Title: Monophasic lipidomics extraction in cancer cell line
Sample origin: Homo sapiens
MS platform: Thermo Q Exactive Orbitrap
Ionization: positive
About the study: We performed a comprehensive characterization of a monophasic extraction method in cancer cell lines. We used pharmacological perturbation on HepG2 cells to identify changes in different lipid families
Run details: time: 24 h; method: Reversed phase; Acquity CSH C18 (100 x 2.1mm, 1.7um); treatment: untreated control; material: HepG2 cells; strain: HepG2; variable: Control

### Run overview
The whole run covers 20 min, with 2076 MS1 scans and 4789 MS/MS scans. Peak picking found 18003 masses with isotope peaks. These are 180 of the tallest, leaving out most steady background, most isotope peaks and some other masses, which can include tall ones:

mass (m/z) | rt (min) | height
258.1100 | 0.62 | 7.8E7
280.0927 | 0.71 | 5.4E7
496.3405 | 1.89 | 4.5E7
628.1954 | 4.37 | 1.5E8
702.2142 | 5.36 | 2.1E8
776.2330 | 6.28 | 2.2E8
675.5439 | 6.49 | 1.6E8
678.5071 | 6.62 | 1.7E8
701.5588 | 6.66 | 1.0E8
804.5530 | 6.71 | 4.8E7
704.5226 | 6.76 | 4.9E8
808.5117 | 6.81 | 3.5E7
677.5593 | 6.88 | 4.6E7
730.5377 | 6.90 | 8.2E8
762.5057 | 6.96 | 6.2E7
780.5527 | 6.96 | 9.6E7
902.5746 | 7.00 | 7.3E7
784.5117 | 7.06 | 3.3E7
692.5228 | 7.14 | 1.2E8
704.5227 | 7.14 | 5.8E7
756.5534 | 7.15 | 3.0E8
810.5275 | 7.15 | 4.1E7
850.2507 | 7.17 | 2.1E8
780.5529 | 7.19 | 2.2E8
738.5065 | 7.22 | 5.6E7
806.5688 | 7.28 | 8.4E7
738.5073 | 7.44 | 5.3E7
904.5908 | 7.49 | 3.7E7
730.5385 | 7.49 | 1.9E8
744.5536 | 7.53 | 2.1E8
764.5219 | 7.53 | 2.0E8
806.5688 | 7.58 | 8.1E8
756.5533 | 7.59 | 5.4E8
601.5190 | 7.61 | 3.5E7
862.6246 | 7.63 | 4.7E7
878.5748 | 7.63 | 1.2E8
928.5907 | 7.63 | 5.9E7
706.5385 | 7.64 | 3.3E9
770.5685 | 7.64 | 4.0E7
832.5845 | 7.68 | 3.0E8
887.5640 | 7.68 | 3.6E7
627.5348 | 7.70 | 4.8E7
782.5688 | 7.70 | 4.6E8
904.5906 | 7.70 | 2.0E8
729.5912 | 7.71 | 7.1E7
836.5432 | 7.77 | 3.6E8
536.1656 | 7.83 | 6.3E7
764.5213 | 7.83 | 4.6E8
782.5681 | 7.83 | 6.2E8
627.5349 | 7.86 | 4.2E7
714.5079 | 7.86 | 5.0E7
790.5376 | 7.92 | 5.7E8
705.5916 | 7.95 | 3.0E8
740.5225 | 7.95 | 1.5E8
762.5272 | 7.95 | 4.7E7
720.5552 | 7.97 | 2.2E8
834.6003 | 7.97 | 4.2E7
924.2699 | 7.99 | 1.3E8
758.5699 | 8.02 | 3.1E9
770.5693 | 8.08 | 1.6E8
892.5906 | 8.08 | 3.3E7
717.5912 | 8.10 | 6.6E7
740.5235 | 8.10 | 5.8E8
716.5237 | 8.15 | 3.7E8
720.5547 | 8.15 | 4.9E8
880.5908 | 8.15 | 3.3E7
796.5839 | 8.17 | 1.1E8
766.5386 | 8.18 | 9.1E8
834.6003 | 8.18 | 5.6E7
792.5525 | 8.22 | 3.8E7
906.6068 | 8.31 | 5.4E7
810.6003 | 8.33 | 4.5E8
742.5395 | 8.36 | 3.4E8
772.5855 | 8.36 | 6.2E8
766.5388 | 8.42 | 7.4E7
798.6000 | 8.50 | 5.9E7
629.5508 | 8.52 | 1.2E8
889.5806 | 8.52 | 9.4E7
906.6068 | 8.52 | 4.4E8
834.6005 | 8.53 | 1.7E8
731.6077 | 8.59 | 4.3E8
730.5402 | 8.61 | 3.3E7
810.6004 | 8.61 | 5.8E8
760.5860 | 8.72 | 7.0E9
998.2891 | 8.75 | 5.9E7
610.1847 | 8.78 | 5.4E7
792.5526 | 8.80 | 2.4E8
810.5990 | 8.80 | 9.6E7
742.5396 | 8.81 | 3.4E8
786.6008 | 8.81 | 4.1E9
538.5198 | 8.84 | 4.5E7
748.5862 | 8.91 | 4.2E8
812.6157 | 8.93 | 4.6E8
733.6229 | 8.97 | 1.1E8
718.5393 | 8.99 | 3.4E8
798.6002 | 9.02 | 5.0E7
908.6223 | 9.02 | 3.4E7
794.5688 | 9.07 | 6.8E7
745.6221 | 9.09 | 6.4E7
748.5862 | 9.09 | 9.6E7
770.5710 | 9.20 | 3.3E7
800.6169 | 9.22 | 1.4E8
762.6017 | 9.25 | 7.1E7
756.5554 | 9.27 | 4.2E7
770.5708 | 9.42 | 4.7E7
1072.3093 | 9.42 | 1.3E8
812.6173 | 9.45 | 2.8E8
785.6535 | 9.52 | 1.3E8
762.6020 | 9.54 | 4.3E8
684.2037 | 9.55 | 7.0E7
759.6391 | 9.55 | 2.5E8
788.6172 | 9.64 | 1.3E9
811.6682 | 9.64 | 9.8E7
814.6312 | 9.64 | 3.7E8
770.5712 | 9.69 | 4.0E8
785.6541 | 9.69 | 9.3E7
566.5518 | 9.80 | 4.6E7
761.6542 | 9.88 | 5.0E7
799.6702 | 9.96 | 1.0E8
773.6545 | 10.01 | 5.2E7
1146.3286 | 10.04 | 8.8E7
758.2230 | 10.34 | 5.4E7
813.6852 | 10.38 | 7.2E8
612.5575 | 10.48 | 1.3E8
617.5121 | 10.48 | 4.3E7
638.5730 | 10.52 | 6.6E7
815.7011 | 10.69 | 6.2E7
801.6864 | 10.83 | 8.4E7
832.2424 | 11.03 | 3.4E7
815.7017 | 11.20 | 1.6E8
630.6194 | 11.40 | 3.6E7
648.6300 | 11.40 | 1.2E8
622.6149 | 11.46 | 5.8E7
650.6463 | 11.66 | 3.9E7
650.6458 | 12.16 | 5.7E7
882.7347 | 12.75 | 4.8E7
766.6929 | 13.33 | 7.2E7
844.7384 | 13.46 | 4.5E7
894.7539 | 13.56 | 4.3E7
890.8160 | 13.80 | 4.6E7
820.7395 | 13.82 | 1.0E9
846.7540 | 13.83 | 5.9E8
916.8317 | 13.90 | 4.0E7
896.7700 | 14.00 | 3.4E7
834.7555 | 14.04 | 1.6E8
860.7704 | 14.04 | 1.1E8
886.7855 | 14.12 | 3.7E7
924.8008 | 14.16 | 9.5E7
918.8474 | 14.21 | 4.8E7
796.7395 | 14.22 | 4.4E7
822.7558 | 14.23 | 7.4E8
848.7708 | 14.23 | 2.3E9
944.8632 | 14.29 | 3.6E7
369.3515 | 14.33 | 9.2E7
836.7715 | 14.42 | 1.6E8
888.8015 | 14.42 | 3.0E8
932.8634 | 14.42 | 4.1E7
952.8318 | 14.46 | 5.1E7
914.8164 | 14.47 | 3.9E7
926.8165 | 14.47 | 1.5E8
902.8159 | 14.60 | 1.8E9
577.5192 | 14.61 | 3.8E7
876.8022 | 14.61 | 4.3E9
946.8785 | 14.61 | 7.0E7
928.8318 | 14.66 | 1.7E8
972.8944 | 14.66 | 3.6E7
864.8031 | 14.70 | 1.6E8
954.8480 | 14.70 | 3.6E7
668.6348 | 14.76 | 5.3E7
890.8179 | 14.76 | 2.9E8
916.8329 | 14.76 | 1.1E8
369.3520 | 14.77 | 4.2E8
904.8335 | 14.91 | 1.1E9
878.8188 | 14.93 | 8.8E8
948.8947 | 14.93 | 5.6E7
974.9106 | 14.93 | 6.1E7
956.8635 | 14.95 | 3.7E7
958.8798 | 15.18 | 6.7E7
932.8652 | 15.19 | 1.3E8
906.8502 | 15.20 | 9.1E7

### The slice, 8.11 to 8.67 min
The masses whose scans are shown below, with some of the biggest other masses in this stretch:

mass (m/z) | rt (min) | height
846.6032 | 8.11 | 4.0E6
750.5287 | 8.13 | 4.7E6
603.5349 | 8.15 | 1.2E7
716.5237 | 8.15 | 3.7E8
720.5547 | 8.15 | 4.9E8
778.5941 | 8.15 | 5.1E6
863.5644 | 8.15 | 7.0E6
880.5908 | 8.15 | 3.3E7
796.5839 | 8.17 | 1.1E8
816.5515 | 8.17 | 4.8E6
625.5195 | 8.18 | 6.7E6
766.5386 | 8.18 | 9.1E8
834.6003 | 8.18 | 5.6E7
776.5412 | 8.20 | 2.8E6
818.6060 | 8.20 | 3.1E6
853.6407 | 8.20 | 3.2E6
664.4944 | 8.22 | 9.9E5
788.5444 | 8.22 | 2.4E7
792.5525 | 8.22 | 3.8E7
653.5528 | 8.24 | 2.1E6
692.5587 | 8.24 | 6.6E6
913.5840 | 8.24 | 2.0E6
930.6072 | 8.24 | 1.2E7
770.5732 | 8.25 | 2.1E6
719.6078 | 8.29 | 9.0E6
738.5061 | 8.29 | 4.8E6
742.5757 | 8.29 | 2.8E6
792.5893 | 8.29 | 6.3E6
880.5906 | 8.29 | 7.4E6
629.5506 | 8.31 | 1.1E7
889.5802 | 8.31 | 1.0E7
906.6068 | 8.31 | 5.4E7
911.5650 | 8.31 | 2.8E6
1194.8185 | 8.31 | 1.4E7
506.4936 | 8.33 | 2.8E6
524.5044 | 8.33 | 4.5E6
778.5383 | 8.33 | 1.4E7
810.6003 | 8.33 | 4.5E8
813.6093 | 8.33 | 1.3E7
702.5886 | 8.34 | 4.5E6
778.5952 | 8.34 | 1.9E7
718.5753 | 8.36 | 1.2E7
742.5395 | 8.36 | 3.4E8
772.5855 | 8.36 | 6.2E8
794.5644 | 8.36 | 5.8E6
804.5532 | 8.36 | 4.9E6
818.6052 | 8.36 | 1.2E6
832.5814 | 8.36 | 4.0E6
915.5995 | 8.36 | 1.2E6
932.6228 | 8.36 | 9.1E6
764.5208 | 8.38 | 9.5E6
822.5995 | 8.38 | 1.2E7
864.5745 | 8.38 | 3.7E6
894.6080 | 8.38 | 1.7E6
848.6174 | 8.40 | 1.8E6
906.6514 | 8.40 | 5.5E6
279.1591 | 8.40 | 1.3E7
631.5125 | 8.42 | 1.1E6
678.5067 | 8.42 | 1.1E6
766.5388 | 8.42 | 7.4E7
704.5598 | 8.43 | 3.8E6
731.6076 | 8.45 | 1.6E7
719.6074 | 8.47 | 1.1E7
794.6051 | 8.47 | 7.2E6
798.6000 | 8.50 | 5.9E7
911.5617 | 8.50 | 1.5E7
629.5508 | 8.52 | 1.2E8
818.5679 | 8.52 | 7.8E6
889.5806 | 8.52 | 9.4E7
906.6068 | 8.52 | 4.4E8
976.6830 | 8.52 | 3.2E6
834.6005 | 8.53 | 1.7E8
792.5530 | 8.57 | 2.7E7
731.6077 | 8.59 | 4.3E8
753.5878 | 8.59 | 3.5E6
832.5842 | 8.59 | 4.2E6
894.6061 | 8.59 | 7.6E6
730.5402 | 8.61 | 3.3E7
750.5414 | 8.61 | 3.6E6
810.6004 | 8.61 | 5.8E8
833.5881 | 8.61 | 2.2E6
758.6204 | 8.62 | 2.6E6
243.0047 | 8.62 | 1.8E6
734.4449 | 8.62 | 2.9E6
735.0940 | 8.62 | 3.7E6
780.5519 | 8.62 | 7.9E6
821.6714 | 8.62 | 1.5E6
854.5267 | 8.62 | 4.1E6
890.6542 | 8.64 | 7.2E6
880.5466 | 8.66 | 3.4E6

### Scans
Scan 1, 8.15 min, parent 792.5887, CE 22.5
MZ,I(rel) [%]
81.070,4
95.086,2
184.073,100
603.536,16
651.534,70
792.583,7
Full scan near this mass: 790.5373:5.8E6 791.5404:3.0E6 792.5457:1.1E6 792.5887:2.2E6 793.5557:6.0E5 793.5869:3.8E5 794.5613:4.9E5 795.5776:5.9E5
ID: ether phosphatidylcholine; PC O-38:6; C46H82NO7P; [M+H]+. Sum composition; the individual chains are not resolved.
Peak assignments:
81.070 = C6H9+
184.073 = C5H15NO4P+
603.536 = C39H71O4+ loss of C7H12NO3P
792.583 = precursor

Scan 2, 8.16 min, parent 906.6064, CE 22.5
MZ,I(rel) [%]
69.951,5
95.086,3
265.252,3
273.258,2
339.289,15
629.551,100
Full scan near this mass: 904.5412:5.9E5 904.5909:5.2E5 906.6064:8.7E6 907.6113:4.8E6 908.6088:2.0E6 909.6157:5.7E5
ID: phosphatidylinositol; PI 38:3; C47H85O13P; [M+NH4]+.
Peak assignments:
339.289 = C21H39O3+
629.551 = C41H73O4+

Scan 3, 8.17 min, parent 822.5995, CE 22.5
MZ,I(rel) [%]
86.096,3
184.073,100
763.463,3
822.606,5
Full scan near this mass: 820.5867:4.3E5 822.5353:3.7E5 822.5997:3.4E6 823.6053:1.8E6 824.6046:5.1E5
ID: Likely formula C47H84NO8P ([M+H]+, ion C47H85NO8P+). Likely class: Glycerophospholipids.
Peak assignments:
184.073 = C5H15NO4P+
822.606 = precursor

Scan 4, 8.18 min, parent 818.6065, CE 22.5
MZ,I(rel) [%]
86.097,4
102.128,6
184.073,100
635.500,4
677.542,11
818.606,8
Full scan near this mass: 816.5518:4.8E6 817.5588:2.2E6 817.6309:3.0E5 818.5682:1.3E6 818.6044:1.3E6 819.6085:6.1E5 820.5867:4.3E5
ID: Likely formula C48H84NO7P ([M+H]+, ion C48H85NO7P+). Likely class: Glycerophospholipids. The spectrum may be mixed.
Peak assignments:
86.097 = C5H12N+
102.128 = C6H16N+
184.073 = C5H15NO4P+
818.606 = precursor

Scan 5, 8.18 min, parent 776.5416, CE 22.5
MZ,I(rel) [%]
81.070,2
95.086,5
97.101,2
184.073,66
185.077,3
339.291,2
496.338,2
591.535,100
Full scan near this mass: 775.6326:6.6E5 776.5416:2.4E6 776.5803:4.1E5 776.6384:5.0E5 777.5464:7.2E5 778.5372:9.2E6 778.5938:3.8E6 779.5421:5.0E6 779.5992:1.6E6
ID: Level 3: PS 35:1 | C41H78NO10P | [M+H]+.
Peak assignments:
95.086 = C7H11+
591.535 = C38H71O4+ loss of C3H8NO6P

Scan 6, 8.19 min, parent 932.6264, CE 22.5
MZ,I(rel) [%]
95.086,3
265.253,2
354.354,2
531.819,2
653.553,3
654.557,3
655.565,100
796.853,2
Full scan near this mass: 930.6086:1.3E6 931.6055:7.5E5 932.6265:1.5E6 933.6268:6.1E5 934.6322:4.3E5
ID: Lipid: PI 40:4 (C49H87O13P, [M+NH4]+).
Peak assignments:
655.565 = C43H75O4+

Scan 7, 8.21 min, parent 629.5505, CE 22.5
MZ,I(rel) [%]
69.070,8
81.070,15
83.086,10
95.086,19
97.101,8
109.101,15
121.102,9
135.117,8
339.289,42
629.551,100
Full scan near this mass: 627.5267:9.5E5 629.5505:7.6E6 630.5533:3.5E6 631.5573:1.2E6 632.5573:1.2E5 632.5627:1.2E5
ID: Elutes with scan 2, whose fragments include this mass, so it may be a piece formed before the scan. Without that clue: Tentative composition C41H73O4+.
Peak assignments:
69.070 = C5H9+
81.070 = C6H9+
83.086 = C6H11+
95.086 = C7H11+
97.101 = C7H13+
109.101 = C8H13+
121.102 = C9H13+
135.117 = C10H15+
339.289 = C21H39O3+
629.551 = precursor

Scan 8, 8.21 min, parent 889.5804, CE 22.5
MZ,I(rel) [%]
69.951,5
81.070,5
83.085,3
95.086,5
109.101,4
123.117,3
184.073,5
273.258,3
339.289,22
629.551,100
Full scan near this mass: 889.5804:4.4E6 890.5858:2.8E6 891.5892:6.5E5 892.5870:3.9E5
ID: Appears at about the same time as scan 2, and the two masses fit one molecule, C47H85O13P, as [M+NH4]+ there and [M+H]+ here. A weak lead: PI 38:3, C47H85O13P, [M+H]+.
Peak assignments:
81.070 = C6H9+
95.086 = C7H11+
109.101 = C8H13+
339.289 = C21H39O3+
629.551 = C41H73O4+

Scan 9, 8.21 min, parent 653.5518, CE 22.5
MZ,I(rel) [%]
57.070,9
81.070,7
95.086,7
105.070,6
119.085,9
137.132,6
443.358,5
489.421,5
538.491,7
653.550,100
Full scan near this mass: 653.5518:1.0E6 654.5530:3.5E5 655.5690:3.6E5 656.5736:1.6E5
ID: Likely formula C43H74O5 ([M+H-H2O]+, ion C43H73O4+). Likely class: Glycerolipids. A better scan would help confirm this.
Peak assignments:
57.070 = C4H9+
81.070 = C6H9+
95.086 = C7H11+
105.070 = C8H9+
119.085 = C9H11+
137.132 = C10H17+
653.550 = precursor

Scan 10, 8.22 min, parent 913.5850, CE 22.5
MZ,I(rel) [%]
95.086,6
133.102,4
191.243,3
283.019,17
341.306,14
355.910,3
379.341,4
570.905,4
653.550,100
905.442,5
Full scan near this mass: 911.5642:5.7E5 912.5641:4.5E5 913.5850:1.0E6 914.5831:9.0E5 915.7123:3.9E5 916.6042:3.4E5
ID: Lipid PI 40:5 (C49H85O13P, [M+H]+); chains and positions are not fixed.
Peak assignments:
95.086 = C7H11+
341.306 = C21H41O3+

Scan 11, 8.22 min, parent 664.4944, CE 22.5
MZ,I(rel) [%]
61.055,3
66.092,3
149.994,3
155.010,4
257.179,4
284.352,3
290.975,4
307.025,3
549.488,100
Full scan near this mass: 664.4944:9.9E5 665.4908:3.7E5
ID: The ion is C35H71NO8P+. Likely class: Glycerophospholipids.
Peak assignments:
155.010 = C3H8O5P+

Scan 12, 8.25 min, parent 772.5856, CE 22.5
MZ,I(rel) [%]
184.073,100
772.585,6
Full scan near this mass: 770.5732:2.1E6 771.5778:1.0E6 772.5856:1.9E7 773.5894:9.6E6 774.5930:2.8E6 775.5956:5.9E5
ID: Likely formula C43H82NO8P ([M+H]+, ion C43H83NO8P+). Likely class: Glycerophospholipids.
Peak assignments:
184.073 = C5H15NO4P+
772.585 = precursor

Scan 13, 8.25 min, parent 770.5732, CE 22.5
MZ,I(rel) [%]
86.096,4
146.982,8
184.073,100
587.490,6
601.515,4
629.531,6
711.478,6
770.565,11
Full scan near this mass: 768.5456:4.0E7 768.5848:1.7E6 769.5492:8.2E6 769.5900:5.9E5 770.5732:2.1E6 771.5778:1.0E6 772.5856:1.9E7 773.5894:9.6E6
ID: Likely formula C43H80NO8P ([M+H]+, ion C43H81NO8P+). Likely class: Glycerophospholipids.
Peak assignments:
184.073 = C5H15NO4P+
770.565 = precursor

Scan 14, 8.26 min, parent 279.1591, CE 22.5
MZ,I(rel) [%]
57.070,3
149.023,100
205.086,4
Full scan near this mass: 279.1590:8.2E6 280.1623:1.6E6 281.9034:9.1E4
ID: Likely formula C16H22O4 ([M+H]+, ion C16H23O4+). Likely class: Benzene and substituted derivatives.
Structure candidates for C16H22O4 [M+H]+, most likely first:
Dibutyl phthalate, CCCCOC(=O)c1ccccc1C(=O)OCCCC: 0.42
Diisobutyl phthalate, CC(C)COC(=O)c1ccccc1C(=O)OCC(C)C: 0.10
Butyl isobutyl phthalate, CCCCOC(=O)c1ccccc1C(=O)OCC(C)C: 0.07
Octyl hydrogen phthalate, CCCCCCCCOC(=O)c1ccccc1C(=O)O: 0.06
not listed: 0.35
Peak assignments:
149.023 = C8H5O3+ loss of C8H18O

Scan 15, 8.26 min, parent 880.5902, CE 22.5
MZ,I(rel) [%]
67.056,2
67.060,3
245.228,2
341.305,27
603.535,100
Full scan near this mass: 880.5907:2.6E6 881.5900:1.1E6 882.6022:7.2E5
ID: [M+NH4]+ of PI 36:2, C45H83O13P (rule-based lipid annotation).
Peak assignments:
341.305 = C21H41O3+
603.535 = C39H71O4+

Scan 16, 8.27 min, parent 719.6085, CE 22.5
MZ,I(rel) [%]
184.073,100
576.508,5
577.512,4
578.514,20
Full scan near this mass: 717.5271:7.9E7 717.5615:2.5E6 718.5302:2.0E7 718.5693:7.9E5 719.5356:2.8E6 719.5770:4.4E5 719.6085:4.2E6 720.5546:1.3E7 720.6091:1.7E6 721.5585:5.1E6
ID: sphingomyelin; SM 35:0;O2; C40H83N2O6P; [M+H]+. Sum composition; the individual chains are not resolved.
Peak assignments:
184.073 = C5H15NO4P+

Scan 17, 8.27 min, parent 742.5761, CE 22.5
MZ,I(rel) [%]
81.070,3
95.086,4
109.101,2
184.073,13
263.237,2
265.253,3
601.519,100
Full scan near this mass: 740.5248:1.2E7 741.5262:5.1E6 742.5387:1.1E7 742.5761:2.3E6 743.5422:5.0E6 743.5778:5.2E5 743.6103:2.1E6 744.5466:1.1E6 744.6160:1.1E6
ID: Likely formula C42H80NO7P ([M+H]+, ion C42H81NO7P+). Likely class: Glycerophospholipids. The spectrum may be mixed.
Peak assignments:
184.073 = C5H15NO4P+
601.519 = C39H69O4+

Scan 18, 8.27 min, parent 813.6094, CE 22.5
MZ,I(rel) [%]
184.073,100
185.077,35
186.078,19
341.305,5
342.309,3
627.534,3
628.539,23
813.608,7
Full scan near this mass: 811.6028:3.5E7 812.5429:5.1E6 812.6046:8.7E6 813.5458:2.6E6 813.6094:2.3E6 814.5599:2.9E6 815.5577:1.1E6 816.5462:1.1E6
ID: Tentative composition C45H86N2O8P+. The spectrum may be mixed.
Peak assignments:
184.073 = C5H15NO4P+
341.305 = C21H41O3+
813.608 = precursor

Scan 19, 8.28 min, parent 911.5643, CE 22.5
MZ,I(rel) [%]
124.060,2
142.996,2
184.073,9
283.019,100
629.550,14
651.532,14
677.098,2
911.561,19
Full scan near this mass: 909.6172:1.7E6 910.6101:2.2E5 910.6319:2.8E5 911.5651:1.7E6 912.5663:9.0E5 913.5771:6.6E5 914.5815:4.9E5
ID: Elutes with scan 2, and together they fit one molecule, C47H85O13P, as [M+NH4]+ there and [M+Na]+ here. Lipid PI 38:3 (C47H85O13P, [M+Na]+); chains and positions are not fixed.
Peak assignments:
283.019 = C6H13NaO9P+
911.561 = precursor

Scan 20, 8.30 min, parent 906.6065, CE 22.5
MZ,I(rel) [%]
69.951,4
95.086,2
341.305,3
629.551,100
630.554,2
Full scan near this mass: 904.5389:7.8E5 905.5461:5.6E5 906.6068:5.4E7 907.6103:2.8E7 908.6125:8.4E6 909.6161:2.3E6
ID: Level 3: PI 38:3 | C47H85O13P | [M+NH4]+.
Peak assignments:
629.551 = C41H73O4+

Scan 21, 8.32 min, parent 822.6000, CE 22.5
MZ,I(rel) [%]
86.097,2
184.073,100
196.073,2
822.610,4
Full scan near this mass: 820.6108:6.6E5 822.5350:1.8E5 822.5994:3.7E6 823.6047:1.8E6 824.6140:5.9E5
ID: Likely formula C47H84NO8P ([M+H]+, ion C47H85NO8P+). Likely class: Glycerophospholipids.
Peak assignments:
184.073 = C5H15NO4P+
822.610 = precursor

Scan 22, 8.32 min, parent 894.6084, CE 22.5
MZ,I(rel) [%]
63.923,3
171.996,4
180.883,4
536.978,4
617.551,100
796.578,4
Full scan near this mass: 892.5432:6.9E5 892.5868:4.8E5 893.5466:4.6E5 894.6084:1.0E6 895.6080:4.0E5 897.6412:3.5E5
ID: phosphatidylinositol; PI 37:2; C46H85O13P; [M+NH4]+.
Peak assignments:
617.551 = C40H73O4+

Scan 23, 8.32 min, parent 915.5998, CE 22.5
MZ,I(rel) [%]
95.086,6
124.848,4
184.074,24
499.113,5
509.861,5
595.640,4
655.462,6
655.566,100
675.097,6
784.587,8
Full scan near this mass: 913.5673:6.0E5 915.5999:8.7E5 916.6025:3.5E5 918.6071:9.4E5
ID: Appears at about the same time as scan 6, and the two masses fit one molecule, C49H87O13P, as [M+NH4]+ there and [M+H]+ here. So this ion is probably C49H88O13P+.
Peak assignments:
95.086 = C7H11+
595.640 = C40H83O2+
655.566 = C43H75O4+

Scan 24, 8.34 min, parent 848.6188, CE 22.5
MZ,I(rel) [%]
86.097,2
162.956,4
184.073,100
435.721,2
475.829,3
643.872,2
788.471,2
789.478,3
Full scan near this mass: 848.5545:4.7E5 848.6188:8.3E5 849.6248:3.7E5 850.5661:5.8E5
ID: Tentative composition C49H87NO8P+. Likely class: Glycerophospholipids.
Peak assignments:
184.073 = C5H15NO4P+

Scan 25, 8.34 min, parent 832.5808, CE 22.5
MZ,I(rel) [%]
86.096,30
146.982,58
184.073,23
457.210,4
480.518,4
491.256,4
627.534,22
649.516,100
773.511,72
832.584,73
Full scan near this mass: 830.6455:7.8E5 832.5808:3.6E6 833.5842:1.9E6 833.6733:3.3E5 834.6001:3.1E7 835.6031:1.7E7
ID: Likely formula C46H84NO8P ([M+Na]+, ion C46H84NNaO8P+). Likely class: Glycerophospholipids.
Peak assignments:
86.096 = C5H12N+
146.982 = C2H5NaO4P+
773.511 = C43H75NaO8P+ loss of C3H9N
832.584 = precursor

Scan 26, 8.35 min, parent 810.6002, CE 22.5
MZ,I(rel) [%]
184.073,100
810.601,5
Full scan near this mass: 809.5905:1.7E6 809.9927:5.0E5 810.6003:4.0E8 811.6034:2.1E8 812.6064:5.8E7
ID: Appears at about the same time as scan 25, and the two masses fit one molecule, C46H84NO8P, as [M+Na]+ there and [M+H]+ here. Lipid PC 38:4 (C46H84NO8P, [M+H]+); chains and positions are not fixed.
Peak assignments:
184.073 = C5H15NO4P+
810.601 = precursor

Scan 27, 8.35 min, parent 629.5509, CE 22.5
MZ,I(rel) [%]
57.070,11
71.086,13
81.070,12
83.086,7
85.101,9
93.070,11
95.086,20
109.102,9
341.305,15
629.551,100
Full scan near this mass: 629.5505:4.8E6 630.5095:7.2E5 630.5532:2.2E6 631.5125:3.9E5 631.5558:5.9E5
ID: Comes out with scan 2, whose fragments include this mass, so it may be a piece formed before the scan. From this scan alone: Tentative composition C41H73O4+.
Peak assignments:
57.070 = C4H9+
71.086 = C5H11+
81.070 = C6H9+
83.086 = C6H11+
85.101 = C6H13+
93.070 = C7H9+
95.086 = C7H11+
109.102 = C8H13+
341.305 = C21H41O3+
629.551 = precursor

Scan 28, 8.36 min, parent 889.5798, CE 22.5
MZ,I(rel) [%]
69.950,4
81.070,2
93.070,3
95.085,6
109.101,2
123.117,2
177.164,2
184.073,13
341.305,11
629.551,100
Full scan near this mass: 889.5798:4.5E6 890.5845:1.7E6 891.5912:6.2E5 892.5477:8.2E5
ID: Comes out with scan 2, and the two masses fit one molecule, C47H85O13P, as [M+NH4]+ there and [M+H]+ here. The ion is then C47H86O13P+.
Peak assignments:
95.085 = C7H11+
341.305 = C21H41O3+
629.551 = C41H73O4+

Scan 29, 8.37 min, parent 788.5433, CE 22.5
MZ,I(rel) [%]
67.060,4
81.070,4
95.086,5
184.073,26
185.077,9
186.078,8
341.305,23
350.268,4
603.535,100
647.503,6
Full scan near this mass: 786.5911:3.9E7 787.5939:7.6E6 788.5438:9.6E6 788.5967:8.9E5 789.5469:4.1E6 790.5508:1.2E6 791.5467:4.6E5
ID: phosphatidylserine; PS 36:2; C42H78NO10P; [M+H]+.
Peak assignments:
81.070 = C6H9+
95.086 = C7H11+
341.305 = C21H41O3+
603.535 = C39H71O4+ loss of C3H8NO6P
647.503 = C36H72O7P+ loss of C6H7NO3

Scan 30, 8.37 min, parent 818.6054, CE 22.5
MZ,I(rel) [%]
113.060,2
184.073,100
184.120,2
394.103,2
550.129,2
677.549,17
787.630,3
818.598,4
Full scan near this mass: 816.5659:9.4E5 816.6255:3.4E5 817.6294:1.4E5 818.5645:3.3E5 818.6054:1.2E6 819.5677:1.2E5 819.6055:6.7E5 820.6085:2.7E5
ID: Lipid: PC O-40:7 (C48H84NO7P, [M+H]+).
Peak assignments:
184.073 = C5H15NO4P+
818.598 = precursor

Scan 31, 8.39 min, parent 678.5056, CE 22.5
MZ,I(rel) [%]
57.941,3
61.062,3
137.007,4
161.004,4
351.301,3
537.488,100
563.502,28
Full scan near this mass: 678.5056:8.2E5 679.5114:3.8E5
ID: phosphatidylethanolamine; PE 31:0; C36H72NO8P; [M+H]+.
Peak assignments:
537.488 = C34H65O4+ loss of C2H8NO4P

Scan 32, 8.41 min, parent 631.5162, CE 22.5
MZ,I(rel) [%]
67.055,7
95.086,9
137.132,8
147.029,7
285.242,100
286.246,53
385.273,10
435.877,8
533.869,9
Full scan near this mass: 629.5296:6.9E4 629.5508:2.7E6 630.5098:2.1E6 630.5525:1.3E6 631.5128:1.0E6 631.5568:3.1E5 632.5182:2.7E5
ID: Tentative composition C39H68NO5+.

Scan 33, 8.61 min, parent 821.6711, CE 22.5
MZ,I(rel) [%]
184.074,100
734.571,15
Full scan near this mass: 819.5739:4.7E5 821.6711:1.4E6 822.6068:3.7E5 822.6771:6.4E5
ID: A weak lead: PC 37:0, C45H90NO8P, [M+NH4]+.
Peak assignments:
184.074 = C5H15NO4P+
734.571 = C40H81NO8P+ loss of C5H13N

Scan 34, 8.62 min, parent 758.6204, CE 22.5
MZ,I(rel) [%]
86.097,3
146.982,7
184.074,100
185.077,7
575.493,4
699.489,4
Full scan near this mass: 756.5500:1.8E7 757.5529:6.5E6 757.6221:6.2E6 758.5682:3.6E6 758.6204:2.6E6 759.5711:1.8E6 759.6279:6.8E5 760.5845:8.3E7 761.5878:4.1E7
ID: Likely the lipid SM 38:2;O2 (C43H85N2O6P, [M+H]+). The selected precursor is its M+1 isotope peak. The spectrum may be mixed.

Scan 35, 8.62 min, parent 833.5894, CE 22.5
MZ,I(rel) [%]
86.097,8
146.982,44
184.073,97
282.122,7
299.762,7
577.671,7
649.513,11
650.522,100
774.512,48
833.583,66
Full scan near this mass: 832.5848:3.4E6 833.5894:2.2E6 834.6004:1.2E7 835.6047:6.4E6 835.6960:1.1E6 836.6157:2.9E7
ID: The ion is C46H84NNaO8P+. Likely class: Glycerophospholipids. The selected precursor is its M+1 isotope peak.

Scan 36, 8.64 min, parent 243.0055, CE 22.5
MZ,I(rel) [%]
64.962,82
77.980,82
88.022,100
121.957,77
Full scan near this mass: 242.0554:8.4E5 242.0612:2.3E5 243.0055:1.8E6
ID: Reads as inorganic or metal-containing ion.

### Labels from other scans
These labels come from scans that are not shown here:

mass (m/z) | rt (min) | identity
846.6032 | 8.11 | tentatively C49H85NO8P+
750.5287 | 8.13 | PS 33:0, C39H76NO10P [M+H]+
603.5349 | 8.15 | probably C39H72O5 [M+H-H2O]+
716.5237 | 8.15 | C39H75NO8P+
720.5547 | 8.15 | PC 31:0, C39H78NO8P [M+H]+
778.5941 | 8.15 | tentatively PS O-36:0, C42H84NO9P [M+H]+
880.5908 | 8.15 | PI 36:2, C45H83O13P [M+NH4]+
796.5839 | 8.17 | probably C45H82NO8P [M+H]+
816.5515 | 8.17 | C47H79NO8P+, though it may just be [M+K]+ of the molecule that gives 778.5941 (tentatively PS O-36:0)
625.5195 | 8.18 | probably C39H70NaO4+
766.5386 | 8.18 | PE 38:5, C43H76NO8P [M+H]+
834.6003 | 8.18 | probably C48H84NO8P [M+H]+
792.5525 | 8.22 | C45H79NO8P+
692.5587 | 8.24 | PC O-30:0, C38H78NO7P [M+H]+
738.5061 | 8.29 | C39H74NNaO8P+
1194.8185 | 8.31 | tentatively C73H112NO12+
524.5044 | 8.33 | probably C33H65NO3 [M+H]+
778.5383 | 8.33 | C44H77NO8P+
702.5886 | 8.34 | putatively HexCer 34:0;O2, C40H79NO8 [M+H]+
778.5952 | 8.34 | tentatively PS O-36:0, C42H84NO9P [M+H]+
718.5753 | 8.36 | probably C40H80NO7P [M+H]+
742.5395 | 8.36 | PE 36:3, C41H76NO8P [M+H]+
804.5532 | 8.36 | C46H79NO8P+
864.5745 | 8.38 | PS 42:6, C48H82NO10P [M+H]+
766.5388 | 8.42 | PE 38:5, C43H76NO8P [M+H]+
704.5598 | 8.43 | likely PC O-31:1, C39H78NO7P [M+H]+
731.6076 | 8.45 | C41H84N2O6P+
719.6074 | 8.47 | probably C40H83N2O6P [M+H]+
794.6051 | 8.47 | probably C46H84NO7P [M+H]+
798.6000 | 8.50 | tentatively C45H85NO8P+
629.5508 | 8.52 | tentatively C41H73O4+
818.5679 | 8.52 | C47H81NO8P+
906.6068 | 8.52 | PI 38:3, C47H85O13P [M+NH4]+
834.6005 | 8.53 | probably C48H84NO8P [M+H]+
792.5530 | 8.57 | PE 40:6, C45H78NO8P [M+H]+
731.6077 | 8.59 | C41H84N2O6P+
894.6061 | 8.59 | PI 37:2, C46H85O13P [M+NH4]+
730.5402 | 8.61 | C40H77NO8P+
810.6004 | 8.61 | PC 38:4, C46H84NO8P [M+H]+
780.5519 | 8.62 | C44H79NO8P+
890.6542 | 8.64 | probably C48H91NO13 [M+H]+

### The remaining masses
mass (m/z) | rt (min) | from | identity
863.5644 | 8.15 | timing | probably [M+H]+ of the molecule that gives 880.5908 (PI 36:2)
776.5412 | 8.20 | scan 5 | PS 35:1, C41H78NO10P [M+H]+
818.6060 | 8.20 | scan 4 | probably C48H84NO7P [M+H]+ (the spectrum may be mixed)
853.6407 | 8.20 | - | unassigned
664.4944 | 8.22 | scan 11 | C35H71NO8P+
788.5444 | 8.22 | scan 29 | PS 36:2, C42H78NO10P [M+H]+
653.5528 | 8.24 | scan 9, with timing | C43H73O4+, probably an in-source fragment of the molecule that gives 913.5840 (PI 40:5)
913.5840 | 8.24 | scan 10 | PI 40:5, C49H85O13P [M+H]+
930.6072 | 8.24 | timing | probably [M+NH4]+ of the molecule that gives 913.5840 (PI 40:5)
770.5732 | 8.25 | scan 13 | probably C43H80NO8P [M+H]+
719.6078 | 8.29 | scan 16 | SM 35:0;O2, C40H83N2O6P [M+H]+
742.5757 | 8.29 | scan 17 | probably C42H80NO7P [M+H]+ (the spectrum may be mixed)
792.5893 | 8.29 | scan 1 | PC O-38:6, C46H82NO7P [M+H]+
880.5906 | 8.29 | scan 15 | PI 36:2, C45H83O13P [M+NH4]+
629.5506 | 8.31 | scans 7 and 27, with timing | C41H73O4+, probably an in-source fragment of the molecule that gives 906.6068 (PI 38:3)
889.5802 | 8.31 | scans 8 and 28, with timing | probably [M+H]+ of the molecule that gives 906.6068 (PI 38:3)
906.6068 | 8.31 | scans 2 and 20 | PI 38:3, C47H85O13P [M+NH4]+
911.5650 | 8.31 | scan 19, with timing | probably [M+Na]+ of the molecule that gives 906.6068 (PI 38:3)
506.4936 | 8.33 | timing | probably [M+H-H2O]+ of the molecule that gives 524.5044 (C33H65NO3)
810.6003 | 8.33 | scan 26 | PC 38:4, C46H84NO8P [M+H]+
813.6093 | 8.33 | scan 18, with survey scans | probably an isotope peak of 810.6003, and not the ion that its scan alone suggests
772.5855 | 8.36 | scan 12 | probably C43H82NO8P [M+H]+
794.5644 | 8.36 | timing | probably [M+Na]+ of the molecule that gives 772.5855 (C43H82NO8P)
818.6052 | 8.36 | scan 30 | PC O-40:7, C48H84NO7P [M+H]+
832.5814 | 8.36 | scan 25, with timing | probably [M+Na]+ of the molecule that gives 810.6003 (PC 38:4)
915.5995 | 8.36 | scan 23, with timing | probably [M+H]+ of the molecule that gives 932.6228 (PI 40:4)
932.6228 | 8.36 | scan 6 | PI 40:4, C49H87O13P [M+NH4]+
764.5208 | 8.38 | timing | probably [M+Na]+ of the molecule that gives 742.5395 (PE 36:3)
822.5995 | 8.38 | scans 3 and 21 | probably C47H84NO8P [M+H]+
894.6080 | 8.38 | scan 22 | PI 37:2, C46H85O13P [M+NH4]+
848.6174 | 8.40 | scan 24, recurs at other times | tentatively C49H87NO8P+ (perhaps background, or a peak's tail)
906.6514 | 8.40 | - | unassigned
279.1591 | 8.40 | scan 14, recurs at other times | probably C16H22O4 [M+H]+ (perhaps background, or a peak's tail)
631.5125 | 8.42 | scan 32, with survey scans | probably an isotope peak of 630.5097
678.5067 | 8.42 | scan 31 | PE 31:0, C36H72NO8P [M+H]+
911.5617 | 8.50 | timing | probably [M+Na]+ of the molecule that gives 906.6068 (PI 38:3)
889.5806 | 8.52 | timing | probably [M+H]+ of the molecule that gives 906.6068 (PI 38:3)
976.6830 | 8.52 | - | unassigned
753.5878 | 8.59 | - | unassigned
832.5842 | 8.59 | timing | probably [M+Na]+ of the molecule that gives 810.6004 (PC 38:4)
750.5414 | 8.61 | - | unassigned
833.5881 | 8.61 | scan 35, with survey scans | probably an isotope peak of 832.5842
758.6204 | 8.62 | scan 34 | perhaps an isotope peak of C43H86N2O6P+
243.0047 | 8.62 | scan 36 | probably an inorganic or metal-containing ion
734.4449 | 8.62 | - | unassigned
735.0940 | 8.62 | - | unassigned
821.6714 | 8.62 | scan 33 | tentatively PC 37:0, C45H90NO8P [M+NH4]+
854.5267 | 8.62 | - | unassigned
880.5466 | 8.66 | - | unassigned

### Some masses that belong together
- At 8.15 min, 2 masses probably come from one molecule, PI 36:2 (C45H83O13P): 880.5908 [M+NH4]+ and 863.5644 [M+H]+.
- At 8.24 min, 3 masses probably come from one molecule, PI 40:5 (C49H85O13P): 913.5840 [M+H]+, 930.6072 [M+NH4]+ and 653.5528 fragment.
- At 8.31 min, 4 masses probably come from one molecule, PI 38:3 (C47H85O13P): 906.6068 [M+NH4]+, 889.5802 [M+H]+, 911.5650 [M+Na]+ and 629.5506 fragment.
- At 8.33 min, 2 masses probably come from one molecule, PC 38:4 (C46H84NO8P): 810.6003 [M+H]+ and 832.5814 [M+Na]+.
- At 8.33 min, 2 masses probably come from one molecule, C33H65NO3: 524.5044 [M+H]+ and 506.4936 [M+H-H2O]+.
- At 8.36 min, 2 masses probably come from one molecule, PI 40:4 (C49H87O13P): 932.6228 [M+NH4]+ and 915.5995 [M+H]+.
- At 8.36 min, 2 masses probably come from one molecule, PE 36:3 (C41H76NO8P): 742.5395 [M+H]+ and 764.5208 [M+Na]+.
- At 8.36 min, 2 masses probably come from one molecule, C43H82NO8P: 772.5855 [M+H]+ and 794.5644 [M+Na]+.
- At 8.52 min, 3 masses probably come from one molecule, PI 38:3 (C47H85O13P): 906.6068 [M+NH4]+, 889.5806 [M+H]+ and 911.5617 [M+Na]+.
- At 8.61 min, 2 masses probably come from one molecule, PC 38:4 (C46H84NO8P): 810.6004 [M+H]+ and 832.5842 [M+Na]+.